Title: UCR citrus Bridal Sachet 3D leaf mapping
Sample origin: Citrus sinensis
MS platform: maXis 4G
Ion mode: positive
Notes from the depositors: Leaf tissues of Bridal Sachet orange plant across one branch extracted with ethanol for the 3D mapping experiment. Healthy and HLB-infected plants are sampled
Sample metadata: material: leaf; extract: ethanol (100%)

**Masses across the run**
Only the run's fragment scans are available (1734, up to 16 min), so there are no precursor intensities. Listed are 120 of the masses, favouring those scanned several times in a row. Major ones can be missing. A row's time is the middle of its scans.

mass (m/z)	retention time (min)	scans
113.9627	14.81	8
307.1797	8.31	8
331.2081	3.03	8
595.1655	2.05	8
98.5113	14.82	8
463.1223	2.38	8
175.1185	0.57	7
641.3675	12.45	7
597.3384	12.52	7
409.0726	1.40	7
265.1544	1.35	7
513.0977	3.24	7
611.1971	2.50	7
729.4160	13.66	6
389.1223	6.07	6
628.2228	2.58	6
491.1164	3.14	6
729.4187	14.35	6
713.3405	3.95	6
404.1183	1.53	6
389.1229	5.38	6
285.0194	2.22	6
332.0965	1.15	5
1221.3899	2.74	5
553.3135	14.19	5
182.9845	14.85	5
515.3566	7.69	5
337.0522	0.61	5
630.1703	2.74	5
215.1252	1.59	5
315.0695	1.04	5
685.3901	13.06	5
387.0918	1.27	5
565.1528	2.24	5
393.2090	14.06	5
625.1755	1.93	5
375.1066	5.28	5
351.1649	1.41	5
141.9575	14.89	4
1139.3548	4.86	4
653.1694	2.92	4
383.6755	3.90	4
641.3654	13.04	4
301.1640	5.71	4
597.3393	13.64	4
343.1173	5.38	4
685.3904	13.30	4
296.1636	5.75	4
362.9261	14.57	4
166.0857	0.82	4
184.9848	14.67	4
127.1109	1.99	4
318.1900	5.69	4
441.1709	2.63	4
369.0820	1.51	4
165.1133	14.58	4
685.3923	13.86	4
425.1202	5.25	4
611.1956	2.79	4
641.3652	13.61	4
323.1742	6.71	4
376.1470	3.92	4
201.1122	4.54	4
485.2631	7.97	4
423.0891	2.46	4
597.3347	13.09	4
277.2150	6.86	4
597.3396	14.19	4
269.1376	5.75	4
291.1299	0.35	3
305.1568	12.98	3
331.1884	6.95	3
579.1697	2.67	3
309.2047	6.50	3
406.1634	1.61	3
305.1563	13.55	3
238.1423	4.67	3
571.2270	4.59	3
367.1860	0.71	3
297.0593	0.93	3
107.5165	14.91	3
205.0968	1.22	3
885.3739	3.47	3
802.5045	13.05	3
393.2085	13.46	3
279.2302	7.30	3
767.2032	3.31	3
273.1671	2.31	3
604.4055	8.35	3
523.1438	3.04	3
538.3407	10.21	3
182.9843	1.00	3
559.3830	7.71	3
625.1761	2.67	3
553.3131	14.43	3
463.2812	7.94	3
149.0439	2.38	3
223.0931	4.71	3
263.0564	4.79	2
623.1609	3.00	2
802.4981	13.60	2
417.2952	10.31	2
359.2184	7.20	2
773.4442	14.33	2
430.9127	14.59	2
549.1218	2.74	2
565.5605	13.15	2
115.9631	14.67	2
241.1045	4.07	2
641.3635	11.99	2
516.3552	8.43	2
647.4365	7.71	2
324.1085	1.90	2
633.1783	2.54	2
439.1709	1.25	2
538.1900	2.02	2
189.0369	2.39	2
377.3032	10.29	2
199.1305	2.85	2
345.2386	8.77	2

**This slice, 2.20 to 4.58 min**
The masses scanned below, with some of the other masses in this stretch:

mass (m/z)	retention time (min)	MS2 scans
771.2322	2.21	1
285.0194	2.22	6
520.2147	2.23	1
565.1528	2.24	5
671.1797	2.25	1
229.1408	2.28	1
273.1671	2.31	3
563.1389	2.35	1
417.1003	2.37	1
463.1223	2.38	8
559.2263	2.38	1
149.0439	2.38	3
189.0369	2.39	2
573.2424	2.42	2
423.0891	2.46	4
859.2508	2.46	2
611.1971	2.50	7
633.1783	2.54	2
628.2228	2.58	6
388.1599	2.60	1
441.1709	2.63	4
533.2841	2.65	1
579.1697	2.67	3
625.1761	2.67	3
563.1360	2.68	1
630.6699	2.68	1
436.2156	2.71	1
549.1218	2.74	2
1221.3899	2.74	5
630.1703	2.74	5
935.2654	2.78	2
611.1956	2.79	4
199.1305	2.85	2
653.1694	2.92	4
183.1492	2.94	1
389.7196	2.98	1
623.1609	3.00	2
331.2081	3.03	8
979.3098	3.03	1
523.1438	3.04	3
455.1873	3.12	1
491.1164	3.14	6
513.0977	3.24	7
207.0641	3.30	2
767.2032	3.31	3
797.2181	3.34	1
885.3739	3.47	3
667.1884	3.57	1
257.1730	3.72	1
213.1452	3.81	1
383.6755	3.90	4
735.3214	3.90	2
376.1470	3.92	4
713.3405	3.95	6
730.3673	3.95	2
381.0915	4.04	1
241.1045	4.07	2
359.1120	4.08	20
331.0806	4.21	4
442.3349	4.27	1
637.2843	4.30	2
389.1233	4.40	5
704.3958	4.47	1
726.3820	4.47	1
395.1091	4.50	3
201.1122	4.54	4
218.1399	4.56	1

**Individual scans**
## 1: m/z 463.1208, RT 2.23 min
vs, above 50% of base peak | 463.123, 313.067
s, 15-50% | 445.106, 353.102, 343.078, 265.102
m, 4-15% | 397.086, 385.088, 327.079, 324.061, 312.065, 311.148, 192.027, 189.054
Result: Best ion formula, uncertain: C22H23O11+. Confidence 0.86.
Peak assignments: 463.123 C22H23O11+ (precursor); 385.088 C20H17O8+ (C2H6O3 lost); 353.102 C20H17O6+ (C2H6O5 lost); 343.078 C18H15O7+ (C4H8O4 lost); 313.067 C17H13O6+ (C5H10O5 lost); 265.102 C21H13+; 189.054 C11H9O3+

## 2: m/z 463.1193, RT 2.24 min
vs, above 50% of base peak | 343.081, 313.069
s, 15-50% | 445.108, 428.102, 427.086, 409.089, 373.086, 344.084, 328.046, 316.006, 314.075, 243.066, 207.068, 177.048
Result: Mass differences fit H2O to 445.108, 3 H2O to 409.089. Candidate ion formulas, none certain: C18H27N2O8S2+, score 0.24.

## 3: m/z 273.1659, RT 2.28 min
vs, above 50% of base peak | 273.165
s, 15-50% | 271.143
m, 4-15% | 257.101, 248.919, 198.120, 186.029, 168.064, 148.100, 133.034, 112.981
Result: Best ion formula, uncertain: C12H26NaO5+. Another ion of the same compound would help confirm this.

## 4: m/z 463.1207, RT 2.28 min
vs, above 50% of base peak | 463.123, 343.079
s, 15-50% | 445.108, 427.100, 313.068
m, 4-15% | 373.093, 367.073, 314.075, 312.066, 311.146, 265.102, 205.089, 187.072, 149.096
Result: Best ion formula, uncertain: C22H23O11+. Confidence 0.90. Likely class: Flavonoids.
Peak assignments: 463.123 C22H23O11+ (precursor); 445.108 C22H21O10+ (H2O lost); 427.100 C22H19O9+ (2 H2O lost); 373.093 C19H17O8+ (C3H6O3 lost); 343.079 C18H15O7+ (C4H8O4 lost); 313.068 C17H13O6+ (C5H10O5 lost); 265.102 C21H13+; 149.096 C10H13O+

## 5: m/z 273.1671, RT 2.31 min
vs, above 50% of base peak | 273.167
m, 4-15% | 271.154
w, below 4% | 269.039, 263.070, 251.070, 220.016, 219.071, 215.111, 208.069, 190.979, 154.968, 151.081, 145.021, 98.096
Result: Composition C12H26NaO5+; not identified further. Another ion of the same compound would help confirm this.

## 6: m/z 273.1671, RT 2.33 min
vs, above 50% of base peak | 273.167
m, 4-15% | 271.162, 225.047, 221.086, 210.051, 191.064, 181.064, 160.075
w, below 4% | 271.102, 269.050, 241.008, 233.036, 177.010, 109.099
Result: Best ion formula, uncertain: C12H26NaO5+. Another ion of the same compound would help confirm this.

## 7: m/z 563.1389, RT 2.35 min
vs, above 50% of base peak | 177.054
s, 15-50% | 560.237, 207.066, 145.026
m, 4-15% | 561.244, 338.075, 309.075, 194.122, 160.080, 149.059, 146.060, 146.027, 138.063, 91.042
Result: Best ion formula, uncertain: C26H27O14+. This scan alone may not settle the call. Confidence 0.80.
Peak assignments: 309.075 C18H13O5+; 207.066 C11H11O4+; 177.054 C10H9O3+; 149.059 C9H9O2+
Ranked candidates for C26H26O14 [M+H]+: 0.19 COc1cc(C=CC(=O)OC(C(=O)O)C(O)C(OC(=O)C=Cc2ccc(O)c(OC)c2)C(O)C(=O)O)ccc1O; 0.06 COc1cc(C=CC(=O)OC(C(=O)O)C(O)C(O)C(OC(=O)C=Cc2ccc(O)c(OC)c2)C(=O)O)ccc1O (in silico); 0.75 something else

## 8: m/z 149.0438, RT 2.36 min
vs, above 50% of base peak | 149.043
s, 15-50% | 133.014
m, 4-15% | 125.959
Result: Best ion formula, uncertain: C4H6N4NaO+. This scan alone may not settle the call.

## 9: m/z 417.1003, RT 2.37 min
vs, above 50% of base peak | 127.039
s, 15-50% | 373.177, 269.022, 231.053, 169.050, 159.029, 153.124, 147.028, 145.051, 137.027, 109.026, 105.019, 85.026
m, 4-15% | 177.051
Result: Best ion formula, uncertain: C17H21O12+. This scan alone may not settle the call.

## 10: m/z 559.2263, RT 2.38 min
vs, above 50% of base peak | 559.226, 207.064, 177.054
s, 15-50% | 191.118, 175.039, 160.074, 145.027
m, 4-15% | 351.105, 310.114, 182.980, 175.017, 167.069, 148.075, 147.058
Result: Ion C28H35N2O10+, likely [M+H]+ of C28H34N2O10; structure open. This scan alone may not settle the call. Confidence 0.75.
Peak assignments: 559.226 C28H35N2O10+ (precursor); 310.114 C11H20NO9+; 207.064 C11H11O4+; 191.118 C11H15N2O+; 177.054 C10H9O3+; 175.039 C10H7O3+; 167.069 C9H11O3+; 160.074 C10H10NO+; 148.075 C9H10NO+; 145.027 C9H5O2+
Ranked candidates for C28H34N2O10 [M+H]+: 0.12 CNCCc1c[nH]c2ccc(OC3OC(COC(=O)C=Cc4cc(OC)c(O)c(OC)c4)C(O)C(O)C3O)cc12 (in silico); 0.88 something else

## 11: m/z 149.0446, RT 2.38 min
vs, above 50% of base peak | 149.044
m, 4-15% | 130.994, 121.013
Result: Best ion formula, uncertain: C5H9O5+. This scan alone may not settle the call. Confidence 0.78.
Peak assignments: 149.044 C5H9O5+ (precursor); 121.013 C3H5O5+ (C2H4 lost)

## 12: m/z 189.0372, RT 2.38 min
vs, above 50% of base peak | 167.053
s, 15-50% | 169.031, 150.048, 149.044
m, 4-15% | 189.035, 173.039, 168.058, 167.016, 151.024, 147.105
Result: Likely siloxane background ion. Confidence 0.95.

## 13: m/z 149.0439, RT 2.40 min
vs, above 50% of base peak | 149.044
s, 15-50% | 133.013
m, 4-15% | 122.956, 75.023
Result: Best ion formula, uncertain: C6H13S2+. This scan alone may not settle the call.

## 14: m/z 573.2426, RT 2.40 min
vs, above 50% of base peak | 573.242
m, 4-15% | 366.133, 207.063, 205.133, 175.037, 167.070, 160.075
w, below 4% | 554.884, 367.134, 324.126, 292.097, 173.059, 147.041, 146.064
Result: Ion C29H37N2O10+, likely [M+H]+ of C29H36N2O10; structure open. Confidence 0.71.
Peak assignments: 573.242 C29H37N2O10+ (precursor); 366.133 C21H20NO5+; 324.126 C12H22NO9+; 292.097 C18H14NO3+; 207.063 C11H11O4+; 205.133 C12H17N2O+; 175.037 C10H7O3+; 173.059 C11H9O2+; 167.070 C9H11O3+; 160.075 C10H10NO+

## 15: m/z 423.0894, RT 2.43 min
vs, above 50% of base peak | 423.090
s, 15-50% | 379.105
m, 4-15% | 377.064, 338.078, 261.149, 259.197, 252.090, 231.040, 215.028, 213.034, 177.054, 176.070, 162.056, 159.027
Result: Best ion formula, uncertain: C17H20NaO11+. This scan alone may not settle the call.

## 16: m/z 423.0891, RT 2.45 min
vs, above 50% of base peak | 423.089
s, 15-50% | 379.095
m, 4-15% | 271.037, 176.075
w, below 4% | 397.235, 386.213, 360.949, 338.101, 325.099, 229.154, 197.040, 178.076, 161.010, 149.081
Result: Best ion formula, uncertain: C17H20NaO11+. This scan alone may not settle the call.

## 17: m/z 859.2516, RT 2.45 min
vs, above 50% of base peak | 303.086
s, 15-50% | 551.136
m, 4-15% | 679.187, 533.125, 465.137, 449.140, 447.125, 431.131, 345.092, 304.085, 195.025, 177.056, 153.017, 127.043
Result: Best ion formula, uncertain: C37H47O23+. This scan alone may not settle the call. Confidence 0.81.
Peak assignments: 679.187 C31H35O17+ (C6H12O6 lost); 551.136 C25H27O14+; 533.125 C25H25O13+; 465.137 C22H25O11+; 431.131 C22H23O9+; 345.092 C25H13O2+; 303.086 C16H15O6+; 153.017 C7H5O4+

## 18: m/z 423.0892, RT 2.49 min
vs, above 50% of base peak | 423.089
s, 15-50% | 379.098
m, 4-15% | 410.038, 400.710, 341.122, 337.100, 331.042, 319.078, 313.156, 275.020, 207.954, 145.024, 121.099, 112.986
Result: Best ion formula, uncertain: C17H20NaO11+. This scan alone may not settle the call.

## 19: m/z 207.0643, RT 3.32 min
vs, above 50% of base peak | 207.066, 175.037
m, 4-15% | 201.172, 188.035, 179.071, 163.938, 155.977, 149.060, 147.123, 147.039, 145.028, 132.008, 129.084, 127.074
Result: Ion C11H11O4+, likely [M+H]+ of C11H10O4; structure open. Confidence 0.86.
Peak assignments: 207.066 C11H11O4+ (precursor); 179.071 C10H11O3+ (CO lost); 175.037 C10H7O3+ (CH4O lost); 149.060 C9H9O2+ (C2H2O2 lost); 145.028 C9H5O2+ (C2H6O2 lost)
Ranked candidates for C11H12O5 [M+H-H2O]+: 0.13 Sinapic acid, COc1cc(C=CC(=O)O)cc(OC)c1O; 0.87 something else

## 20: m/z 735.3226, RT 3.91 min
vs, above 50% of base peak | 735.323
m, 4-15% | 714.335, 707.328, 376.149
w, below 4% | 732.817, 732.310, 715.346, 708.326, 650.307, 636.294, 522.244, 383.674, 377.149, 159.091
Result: Tentatively Citrusin II, CC1NC(=O)C2CCCN2C(=O)CNC(=O)CNC(=O)C(Cc2c[nH]c3ccccc23)NC(=O)C(Cc2ccccc2)NC(=O)C2CCCN2C1=O or a related isomer (C37H44N8O7, [M+Na]+). This scan alone may not settle the call. Confidence 0.51.
Peak assignments: 707.328 C36H44N8NaO6+ (CO lost); 159.091 C10H11N2+

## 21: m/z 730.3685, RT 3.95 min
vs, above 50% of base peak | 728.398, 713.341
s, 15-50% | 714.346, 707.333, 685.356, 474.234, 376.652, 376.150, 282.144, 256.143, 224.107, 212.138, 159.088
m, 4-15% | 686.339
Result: Elutes with scan 20, and the two masses fit one molecule, C37H44N8O7, as [M+Na]+ there and [M+NH4]+ here. That would make the ion C37H48N9O7+.
Peak assignments: 713.341 C37H45N8O7+ (NH3 lost); 686.339 C35H44N9O6+ (C2H4O lost); 256.143 C15H18N3O+; 159.088 C5H11N4O2+

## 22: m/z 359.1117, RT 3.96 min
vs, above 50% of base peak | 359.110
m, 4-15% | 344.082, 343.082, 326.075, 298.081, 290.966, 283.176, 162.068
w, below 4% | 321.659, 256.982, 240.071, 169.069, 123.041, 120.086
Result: Ion C19H19O7+, likely [M+H]+ of C19H18O7; structure open.

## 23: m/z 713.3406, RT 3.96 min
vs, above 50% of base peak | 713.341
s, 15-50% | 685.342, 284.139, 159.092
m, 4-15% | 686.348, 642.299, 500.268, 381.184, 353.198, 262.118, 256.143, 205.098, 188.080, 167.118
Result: Appears at about the same time as scan 20, and together they fit one molecule, C37H44N8O7, as [M+Na]+ there and [M+H]+ here. So this ion is probably C37H45N8O7+.
Peak assignments: 713.341 C37H45N8O7+ (precursor); 685.342 C36H45N8O6+ (CO lost); 642.299 C34H40N7O6+ (C3H5NO lost); 284.139 C16H18N3O2+; 262.118 C13H16N3O3+; 256.143 C15H18N3O+; 205.098 C11H13N2O2+; 167.118 C9H15N2O+; 159.092 C10H11N2+
Ranked candidates for C37H44N8O7 [M+H]+: 0.19 CC1NC(=O)CNC(=O)CNC(=O)C(Cc2ccccc2)NC(=O)C(Cc2c[nH]c3ccccc23)NC(=O)C2CCCN2C(=O)C2CCCN2C1=O (in silico); 0.81 something else

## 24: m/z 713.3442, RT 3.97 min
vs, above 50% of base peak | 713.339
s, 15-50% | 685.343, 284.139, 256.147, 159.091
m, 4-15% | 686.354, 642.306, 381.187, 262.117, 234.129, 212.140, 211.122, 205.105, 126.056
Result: Appears at about the same time as scan 20, and together they fit one molecule, C37H44N8O7, as [M+Na]+ there and [M+H]+ here. So this ion is probably C37H45N8O7+.
Peak assignments: 713.339 C37H45N8O7+ (precursor); 685.343 C36H45N8O6+ (CO lost); 642.306 C34H40N7O6+ (C3H5NO lost); 284.139 C16H18N3O2+; 262.117 C13H16N3O3+; 211.122 C14H15N2+; 159.091 C10H11N2+
Ranked candidates for C37H44N8O7 [M+H]+: 0.19 CC1NC(=O)CNC(=O)CNC(=O)C(Cc2ccccc2)NC(=O)C(Cc2c[nH]c3ccccc23)NC(=O)C2CCCN2C(=O)C2CCCN2C1=O (in silico); 0.81 something else

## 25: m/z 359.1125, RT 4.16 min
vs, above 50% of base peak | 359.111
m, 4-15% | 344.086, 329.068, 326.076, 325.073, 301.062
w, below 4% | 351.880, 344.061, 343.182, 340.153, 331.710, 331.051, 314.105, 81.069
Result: Best ion formula, uncertain: C19H19O7+.

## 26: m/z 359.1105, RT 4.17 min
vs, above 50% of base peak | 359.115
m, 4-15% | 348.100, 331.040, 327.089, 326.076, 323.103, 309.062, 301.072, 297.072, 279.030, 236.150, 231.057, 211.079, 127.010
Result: Composition C19H19O7+; not identified further. This scan alone may not settle the call.

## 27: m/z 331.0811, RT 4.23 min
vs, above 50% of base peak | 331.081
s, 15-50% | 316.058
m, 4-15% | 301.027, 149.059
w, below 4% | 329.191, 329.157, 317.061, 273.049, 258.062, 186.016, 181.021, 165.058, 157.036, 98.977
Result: Best ion formula, uncertain: C17H15O7+. Confidence 0.68.
Peak assignments: 331.081 C17H15O7+ (precursor); 149.059 C9H9O2+ (C8H6O5 lost)

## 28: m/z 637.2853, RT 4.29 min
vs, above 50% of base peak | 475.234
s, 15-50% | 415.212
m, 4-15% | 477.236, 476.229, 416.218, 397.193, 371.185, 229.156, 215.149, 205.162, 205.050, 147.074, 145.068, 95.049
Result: Composition C32H45O13+; not identified further. This scan alone may not settle the call.

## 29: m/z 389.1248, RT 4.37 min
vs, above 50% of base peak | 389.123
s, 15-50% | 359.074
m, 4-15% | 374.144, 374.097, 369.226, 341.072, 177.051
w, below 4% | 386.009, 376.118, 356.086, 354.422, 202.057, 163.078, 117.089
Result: Best ion formula, uncertain: C20H21O8+. Confidence 0.59. Likely class: Flavonoids.
Peak assignments: 389.123 C20H21O8+ (precursor); 359.074 C18H15O8+ (C2H6 lost)

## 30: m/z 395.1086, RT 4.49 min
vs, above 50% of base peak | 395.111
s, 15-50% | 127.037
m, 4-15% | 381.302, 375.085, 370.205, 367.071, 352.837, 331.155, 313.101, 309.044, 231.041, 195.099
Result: Composition C20H20NaO7+; not identified further. This scan alone may not settle the call.

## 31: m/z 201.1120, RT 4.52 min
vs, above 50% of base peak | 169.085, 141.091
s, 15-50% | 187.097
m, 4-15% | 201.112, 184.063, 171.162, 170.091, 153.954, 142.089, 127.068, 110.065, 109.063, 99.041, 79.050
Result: Ion C10H17O4+, likely [M+H]+ of C10H16O4; structure open. This scan alone may not settle the call. Confidence 0.81.
Peak assignments: 201.112 C10H17O4+ (precursor); 187.097 C9H15O4+ (CH2 lost); 169.085 C9H13O3+ (CH4O lost); 141.091 C8H13O2+ (C2H4O2 lost); 109.063 C7H9O+ (C3H8O3 lost)
Ranked candidates for C10H16O4 [M+H]+: 0.13 dimethyl cyclohexanedicarboxylate, COC(=O)C1CCC(C(=O)OC)CC1; 0.05 dimethyl cyclohexane-1,1-dicarboxylate, COC(=O)C1(C(=O)OC)CCCCC1; 0.82 something else

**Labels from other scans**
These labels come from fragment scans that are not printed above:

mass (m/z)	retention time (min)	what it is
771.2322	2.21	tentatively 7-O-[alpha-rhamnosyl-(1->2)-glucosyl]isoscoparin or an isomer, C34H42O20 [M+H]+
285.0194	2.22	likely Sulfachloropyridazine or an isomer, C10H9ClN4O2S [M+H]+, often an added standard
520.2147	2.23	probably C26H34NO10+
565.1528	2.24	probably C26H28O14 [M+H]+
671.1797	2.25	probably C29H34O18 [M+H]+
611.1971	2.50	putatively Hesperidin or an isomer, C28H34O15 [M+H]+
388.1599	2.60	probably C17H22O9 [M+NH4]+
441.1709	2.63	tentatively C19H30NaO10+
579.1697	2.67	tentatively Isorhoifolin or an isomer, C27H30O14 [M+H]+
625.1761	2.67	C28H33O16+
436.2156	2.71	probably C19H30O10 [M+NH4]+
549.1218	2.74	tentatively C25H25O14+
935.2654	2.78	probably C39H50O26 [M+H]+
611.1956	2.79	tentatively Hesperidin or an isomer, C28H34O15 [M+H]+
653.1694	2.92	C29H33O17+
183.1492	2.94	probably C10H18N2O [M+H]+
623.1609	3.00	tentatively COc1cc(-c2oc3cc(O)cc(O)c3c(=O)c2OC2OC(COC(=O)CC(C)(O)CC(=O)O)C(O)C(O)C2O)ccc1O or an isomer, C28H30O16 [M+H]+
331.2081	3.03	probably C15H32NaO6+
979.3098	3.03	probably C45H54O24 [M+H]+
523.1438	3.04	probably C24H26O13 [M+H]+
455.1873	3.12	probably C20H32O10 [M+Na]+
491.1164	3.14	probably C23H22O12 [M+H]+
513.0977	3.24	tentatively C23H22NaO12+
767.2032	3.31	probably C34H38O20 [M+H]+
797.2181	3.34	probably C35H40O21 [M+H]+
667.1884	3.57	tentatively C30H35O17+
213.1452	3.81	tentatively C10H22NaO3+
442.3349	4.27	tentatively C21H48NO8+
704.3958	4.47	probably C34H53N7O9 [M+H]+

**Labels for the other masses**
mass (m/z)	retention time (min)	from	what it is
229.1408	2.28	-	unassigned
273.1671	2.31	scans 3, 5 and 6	tentatively C12H26NaO5+
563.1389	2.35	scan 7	tentatively C26H27O14+
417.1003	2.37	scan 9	tentatively C17H21O12+
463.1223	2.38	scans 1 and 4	tentatively C22H23O11+
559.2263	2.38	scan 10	probably C28H34N2O10 [M+H]+
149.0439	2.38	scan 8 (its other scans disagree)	tentatively C4H6N4NaO+
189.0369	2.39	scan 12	probably a siloxane background ion
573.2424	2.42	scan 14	probably C29H36N2O10 [M+H]+
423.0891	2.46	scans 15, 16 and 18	tentatively C17H20NaO11+
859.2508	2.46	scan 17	tentatively C37H47O23+
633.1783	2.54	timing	probably [M+Na]+ of the molecule that gives 611.1971 (putatively Hesperidin or an isomer)
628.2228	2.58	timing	probably [M+NH4]+ of the molecule that gives 611.1971 (putatively Hesperidin or an isomer)
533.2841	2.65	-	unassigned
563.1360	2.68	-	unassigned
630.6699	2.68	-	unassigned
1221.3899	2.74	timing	probably [2M+H]+ of the molecule that gives 611.1956 (tentatively Hesperidin or an isomer)
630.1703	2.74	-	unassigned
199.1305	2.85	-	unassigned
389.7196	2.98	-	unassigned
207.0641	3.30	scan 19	probably C11H10O4 [M+H]+
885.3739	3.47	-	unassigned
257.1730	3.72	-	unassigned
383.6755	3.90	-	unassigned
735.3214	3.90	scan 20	tentatively Citrusin II or an isomer, C37H44N8O7 [M+Na]+
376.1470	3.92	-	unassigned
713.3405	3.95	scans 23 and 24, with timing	probably [M+H]+ of the molecule that gives 735.3214 (tentatively Citrusin II or an isomer)
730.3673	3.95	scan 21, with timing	probably [M+NH4]+ of the molecule that gives 735.3214 (tentatively Citrusin II or an isomer)
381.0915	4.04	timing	probably [M+Na]+ of the molecule that gives 359.1120 (C19H18O7)
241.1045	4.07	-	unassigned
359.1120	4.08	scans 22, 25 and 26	probably C19H18O7 [M+H]+
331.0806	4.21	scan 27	tentatively C17H15O7+
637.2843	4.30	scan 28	probably C32H45O13+
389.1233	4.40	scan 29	tentatively C20H21O8+
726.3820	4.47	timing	probably [M+Na]+ of the molecule that gives 704.3958 (C34H53N7O9)
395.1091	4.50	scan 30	probably C20H20NaO7+
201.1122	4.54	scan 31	probably C10H16O4 [M+H]+
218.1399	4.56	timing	probably [M+NH4]+ of the molecule that gives 201.1122 (C10H16O4)

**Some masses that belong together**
- At 2.50 min, 3 masses probably come from one molecule, putatively Hesperidin or an isomer (C28H34O15): 611.1971 [M+H]+, 633.1783 [M+Na]+ and 628.2228 [M+NH4]+.
- At 2.79 min, 2 masses probably come from one molecule, tentatively Hesperidin or an isomer (C28H34O15): 611.1956 [M+H]+ and 1221.3899 [2M+H]+.
- At 3.90 min, 3 masses probably come from one molecule, tentatively Citrusin II or an isomer (C37H44N8O7): 735.3214 [M+Na]+, 713.3405 [M+H]+ and 730.3673 [M+NH4]+.
- At 4.08 min, 2 masses probably come from one molecule, C19H18O7: 359.1120 [M+H]+ and 381.0915 [M+Na]+.
- At 4.47 min, 2 masses probably come from one molecule, C34H53N7O9: 704.3958 [M+H]+ and 726.3820 [M+Na]+.
- At 4.54 min, 2 masses probably come from one molecule, C10H16O4: 201.1122 [M+H]+ and 218.1399 [M+NH4]+.